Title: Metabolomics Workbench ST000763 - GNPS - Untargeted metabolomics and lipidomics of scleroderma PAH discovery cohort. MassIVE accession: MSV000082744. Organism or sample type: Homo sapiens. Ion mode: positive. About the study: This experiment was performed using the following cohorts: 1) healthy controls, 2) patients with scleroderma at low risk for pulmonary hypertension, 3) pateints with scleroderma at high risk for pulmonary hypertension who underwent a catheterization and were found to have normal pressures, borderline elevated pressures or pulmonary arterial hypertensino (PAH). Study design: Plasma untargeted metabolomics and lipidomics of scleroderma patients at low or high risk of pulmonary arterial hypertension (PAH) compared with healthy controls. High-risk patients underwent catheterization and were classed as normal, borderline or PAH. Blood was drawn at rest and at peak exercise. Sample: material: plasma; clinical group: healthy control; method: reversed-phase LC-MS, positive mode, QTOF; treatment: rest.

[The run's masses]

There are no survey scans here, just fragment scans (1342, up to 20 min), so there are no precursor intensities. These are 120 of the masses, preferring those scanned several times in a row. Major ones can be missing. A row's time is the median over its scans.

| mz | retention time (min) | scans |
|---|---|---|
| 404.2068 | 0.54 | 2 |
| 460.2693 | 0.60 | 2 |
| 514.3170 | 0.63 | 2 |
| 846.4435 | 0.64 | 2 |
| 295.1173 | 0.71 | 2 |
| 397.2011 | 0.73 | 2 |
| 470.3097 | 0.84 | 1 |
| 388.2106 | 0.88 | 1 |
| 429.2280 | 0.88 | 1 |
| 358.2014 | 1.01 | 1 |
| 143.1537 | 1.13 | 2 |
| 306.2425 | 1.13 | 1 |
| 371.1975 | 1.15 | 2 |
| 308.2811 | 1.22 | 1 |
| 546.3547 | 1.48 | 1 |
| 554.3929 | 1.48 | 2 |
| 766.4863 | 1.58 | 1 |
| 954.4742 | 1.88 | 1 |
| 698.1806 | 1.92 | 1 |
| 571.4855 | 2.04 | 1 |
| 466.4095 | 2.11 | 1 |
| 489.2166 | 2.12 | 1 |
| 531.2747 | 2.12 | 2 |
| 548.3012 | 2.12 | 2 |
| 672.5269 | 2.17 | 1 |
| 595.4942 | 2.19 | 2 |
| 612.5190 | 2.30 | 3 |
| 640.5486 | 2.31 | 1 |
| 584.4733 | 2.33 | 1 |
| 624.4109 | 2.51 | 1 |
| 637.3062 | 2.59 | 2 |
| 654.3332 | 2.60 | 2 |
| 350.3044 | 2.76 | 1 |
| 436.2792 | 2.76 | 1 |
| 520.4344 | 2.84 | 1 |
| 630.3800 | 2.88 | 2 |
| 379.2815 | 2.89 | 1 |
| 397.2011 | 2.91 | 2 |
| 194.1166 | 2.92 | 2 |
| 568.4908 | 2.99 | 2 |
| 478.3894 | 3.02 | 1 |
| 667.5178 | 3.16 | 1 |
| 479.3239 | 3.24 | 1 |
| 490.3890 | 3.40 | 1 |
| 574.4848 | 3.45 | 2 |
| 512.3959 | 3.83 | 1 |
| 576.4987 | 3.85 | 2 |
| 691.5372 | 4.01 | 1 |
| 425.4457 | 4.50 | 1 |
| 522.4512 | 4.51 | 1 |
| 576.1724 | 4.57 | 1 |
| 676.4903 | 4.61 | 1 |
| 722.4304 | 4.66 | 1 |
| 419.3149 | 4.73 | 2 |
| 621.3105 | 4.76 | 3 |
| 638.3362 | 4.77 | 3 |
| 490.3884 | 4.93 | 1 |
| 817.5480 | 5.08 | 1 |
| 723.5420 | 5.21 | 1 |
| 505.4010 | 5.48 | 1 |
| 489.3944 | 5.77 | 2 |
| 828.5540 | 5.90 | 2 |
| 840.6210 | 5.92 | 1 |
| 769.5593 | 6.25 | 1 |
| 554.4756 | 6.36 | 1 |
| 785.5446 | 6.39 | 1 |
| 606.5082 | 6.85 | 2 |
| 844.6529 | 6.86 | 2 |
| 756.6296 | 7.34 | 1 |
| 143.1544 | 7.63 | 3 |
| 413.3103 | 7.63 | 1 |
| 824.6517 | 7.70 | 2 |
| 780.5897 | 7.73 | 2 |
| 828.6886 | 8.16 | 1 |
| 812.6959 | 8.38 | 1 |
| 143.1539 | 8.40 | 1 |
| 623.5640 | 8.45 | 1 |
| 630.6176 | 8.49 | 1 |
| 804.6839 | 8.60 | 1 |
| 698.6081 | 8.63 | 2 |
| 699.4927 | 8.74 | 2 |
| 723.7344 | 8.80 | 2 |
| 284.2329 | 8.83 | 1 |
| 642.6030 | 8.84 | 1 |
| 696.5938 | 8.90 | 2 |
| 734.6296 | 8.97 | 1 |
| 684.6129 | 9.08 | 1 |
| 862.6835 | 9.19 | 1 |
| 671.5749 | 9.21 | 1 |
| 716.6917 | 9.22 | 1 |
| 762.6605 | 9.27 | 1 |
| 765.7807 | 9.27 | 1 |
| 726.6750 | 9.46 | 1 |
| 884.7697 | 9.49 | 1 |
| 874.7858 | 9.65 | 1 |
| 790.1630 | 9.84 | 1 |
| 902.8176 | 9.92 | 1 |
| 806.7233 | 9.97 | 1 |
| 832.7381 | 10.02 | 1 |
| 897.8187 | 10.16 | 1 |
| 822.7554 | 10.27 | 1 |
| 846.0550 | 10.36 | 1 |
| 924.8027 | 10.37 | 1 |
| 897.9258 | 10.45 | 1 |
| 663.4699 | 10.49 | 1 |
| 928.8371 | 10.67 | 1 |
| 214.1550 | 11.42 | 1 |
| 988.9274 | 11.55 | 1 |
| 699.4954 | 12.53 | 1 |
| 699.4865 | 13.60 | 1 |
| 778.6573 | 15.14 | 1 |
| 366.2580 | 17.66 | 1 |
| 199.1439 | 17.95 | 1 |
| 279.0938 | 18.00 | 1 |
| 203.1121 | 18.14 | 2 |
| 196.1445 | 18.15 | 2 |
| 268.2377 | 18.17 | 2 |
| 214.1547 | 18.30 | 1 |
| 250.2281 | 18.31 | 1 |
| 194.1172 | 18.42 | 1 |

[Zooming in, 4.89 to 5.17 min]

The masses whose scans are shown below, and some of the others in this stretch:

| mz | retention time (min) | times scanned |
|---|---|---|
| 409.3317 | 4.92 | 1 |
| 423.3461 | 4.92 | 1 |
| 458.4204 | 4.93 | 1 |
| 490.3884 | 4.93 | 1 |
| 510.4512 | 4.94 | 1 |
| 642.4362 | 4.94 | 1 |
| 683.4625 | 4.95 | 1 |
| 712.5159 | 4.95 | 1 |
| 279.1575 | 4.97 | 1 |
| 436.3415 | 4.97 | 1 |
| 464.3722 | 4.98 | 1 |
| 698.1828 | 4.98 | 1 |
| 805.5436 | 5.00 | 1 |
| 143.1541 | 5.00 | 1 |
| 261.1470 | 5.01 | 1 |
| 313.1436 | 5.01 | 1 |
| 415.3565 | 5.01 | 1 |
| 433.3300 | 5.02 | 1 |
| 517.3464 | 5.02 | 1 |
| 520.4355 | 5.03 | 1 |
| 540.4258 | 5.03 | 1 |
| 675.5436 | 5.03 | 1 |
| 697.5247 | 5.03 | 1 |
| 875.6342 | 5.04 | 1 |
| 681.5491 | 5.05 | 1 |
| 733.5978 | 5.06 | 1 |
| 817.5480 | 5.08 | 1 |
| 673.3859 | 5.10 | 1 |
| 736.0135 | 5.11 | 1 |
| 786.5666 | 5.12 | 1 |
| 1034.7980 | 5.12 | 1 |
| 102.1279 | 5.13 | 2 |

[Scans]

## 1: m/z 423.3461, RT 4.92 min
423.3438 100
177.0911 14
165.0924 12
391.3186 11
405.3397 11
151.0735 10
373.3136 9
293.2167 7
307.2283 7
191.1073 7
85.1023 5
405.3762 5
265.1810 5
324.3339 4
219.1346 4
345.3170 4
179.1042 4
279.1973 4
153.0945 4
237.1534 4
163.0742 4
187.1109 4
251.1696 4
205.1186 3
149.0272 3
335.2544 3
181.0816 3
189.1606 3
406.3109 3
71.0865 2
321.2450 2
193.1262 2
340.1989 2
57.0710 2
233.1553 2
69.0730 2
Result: Small ions: 71.0865 C5H11+.

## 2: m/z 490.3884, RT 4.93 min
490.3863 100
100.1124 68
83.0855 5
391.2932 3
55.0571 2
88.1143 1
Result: Formula candidates: C30H52NO4+, score 0.46. Small ions: 100.1124 C6H14N+, 83.0855 C6H11+.

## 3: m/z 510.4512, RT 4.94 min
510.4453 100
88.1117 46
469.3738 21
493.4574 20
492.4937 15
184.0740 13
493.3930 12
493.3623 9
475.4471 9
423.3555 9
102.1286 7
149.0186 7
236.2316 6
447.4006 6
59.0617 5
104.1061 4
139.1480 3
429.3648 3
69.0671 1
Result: Small ions: 139.1480 C10H19+, 102.1286 C6H16N+, 88.1117 C5H14N+.

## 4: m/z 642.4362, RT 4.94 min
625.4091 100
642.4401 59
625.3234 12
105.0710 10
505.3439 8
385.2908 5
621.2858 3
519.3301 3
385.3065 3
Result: Mass differences fit NH3 to 625.4091. Small ions: 105.0710 C8H9+.

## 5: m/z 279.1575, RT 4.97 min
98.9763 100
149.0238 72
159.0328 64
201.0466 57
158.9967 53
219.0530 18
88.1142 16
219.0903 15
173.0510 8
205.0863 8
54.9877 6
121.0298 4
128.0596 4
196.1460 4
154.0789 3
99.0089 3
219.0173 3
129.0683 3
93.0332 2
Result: Probably not a sample metabolite as such: calcium adduct ion, CaC10H27N2O4+.

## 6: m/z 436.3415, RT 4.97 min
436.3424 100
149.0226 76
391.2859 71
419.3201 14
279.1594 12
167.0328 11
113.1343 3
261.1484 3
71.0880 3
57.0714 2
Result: Likely Diisononyl phthalate, CC(C)CCCCCCOC(=O)c1ccccc1C(=O)OCCCCCCC(C)C or a close isomer (C26H42O4, [M+NH4]+). This scan alone may not settle the call.
Peaks: 436.3424: C26H46NO4+ precursor; 391.2859: C24H39O4+; 279.1594: C16H23O4+; 149.0226: C8H5O3+

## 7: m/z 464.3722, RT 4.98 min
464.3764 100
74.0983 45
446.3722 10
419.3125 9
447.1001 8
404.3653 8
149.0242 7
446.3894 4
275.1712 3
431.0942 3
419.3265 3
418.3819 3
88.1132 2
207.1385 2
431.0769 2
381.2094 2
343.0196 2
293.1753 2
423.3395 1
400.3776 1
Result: Ion formula probably C28H50NO4+. This scan alone may not settle the call.

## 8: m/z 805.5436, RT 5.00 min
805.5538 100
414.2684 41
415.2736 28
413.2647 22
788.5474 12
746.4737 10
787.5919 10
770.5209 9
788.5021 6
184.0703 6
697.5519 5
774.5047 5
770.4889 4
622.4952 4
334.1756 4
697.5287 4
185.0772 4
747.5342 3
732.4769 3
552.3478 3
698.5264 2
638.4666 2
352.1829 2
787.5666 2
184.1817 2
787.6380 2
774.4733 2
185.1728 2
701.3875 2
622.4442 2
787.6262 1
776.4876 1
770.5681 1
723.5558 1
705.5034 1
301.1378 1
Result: Mass differences fit CH5N to 774.5047, C3H9N to 746.4737.

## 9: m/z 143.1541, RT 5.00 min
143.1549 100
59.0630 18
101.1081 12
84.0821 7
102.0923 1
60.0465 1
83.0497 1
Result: Likely formula C8H18N2 ([M+H]+, ion C8H19N2+).

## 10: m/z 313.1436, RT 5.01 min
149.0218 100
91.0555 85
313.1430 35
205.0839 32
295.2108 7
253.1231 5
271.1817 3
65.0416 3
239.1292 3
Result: Ion formula C19H21O4+; adduct and structure open. This scan alone may not settle the call.

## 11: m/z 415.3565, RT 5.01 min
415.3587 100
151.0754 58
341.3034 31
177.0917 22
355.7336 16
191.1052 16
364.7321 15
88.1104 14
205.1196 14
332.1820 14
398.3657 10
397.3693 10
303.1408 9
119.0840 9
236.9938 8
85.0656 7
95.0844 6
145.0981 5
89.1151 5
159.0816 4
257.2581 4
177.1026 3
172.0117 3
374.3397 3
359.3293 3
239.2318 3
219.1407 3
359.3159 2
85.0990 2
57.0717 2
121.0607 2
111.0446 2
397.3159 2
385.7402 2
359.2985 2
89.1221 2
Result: Ion formula C28H47O2+; adduct and structure open. This scan alone may not settle the call.

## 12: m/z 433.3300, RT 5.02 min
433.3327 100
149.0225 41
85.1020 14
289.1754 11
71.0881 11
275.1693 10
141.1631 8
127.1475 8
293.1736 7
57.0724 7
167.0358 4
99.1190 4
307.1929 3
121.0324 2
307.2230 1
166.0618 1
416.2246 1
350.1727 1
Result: Ion formula probably C27H45O4+. This scan alone may not settle the call.

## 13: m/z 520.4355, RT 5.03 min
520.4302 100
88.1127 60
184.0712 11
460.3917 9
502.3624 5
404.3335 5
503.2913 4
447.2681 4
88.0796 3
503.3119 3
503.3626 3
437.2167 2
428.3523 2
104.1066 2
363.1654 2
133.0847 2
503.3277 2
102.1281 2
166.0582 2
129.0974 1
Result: Formula candidates: C32H58NO4+, score 0.39. Small ions: 88.1127 C5H14N+.

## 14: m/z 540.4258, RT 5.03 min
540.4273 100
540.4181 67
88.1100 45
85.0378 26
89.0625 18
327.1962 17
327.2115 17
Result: Ion formula probably C31H58NO6+. This ion alone may not settle the call.

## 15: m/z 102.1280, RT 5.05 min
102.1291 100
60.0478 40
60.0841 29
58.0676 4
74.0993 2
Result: Ion formula probably C6H16N+.

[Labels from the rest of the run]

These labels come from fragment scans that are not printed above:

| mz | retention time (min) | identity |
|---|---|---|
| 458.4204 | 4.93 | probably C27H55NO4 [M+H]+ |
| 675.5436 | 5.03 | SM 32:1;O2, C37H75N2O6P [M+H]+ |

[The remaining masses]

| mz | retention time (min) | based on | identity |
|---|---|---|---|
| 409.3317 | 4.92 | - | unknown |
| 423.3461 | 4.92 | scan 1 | unknown |
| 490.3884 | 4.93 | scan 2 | unknown |
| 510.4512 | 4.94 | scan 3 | unknown |
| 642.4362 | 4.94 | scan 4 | unknown |
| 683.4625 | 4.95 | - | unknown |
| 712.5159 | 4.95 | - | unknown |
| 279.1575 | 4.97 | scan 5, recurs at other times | probably a calcium adduct ion (perhaps background, or a peak's tail) |
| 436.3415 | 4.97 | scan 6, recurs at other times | likely Diisononyl phthalate or an isomer, C26H42O4 [M+NH4]+, usually a lab contaminant (perhaps background, or a peak's tail) |
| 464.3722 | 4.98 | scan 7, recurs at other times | tentatively C28H50NO4+ (perhaps background, or a peak's tail) |
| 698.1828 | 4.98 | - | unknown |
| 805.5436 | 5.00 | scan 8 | unknown |
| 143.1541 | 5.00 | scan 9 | probably C8H18N2 [M+H]+ |
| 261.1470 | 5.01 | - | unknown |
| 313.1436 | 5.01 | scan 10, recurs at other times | probably C19H21O4+ (perhaps background, or a peak's tail) |
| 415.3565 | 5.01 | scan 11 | probably C28H47O2+ |
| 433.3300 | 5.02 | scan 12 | tentatively C27H45O4+ |
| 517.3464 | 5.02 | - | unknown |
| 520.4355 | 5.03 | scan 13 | unknown |
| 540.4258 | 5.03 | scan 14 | tentatively C31H58NO6+ |
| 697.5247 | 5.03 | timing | probably [M+Na]+ of the molecule that gives 675.5436 (SM 32:1;O2) |
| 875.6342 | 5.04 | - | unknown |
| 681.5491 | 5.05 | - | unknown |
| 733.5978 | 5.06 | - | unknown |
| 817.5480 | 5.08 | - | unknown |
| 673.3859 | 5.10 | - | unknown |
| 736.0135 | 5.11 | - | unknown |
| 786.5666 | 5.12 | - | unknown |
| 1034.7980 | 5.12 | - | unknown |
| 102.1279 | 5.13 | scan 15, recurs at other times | tentatively C6H16N+ (perhaps background, or a peak's tail) |

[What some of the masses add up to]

- At 5.03 min, 2 masses probably come from one molecule, SM 32:1;O2 (C37H75N2O6P): 675.5436 [M+H]+ and 697.5247 [M+Na]+.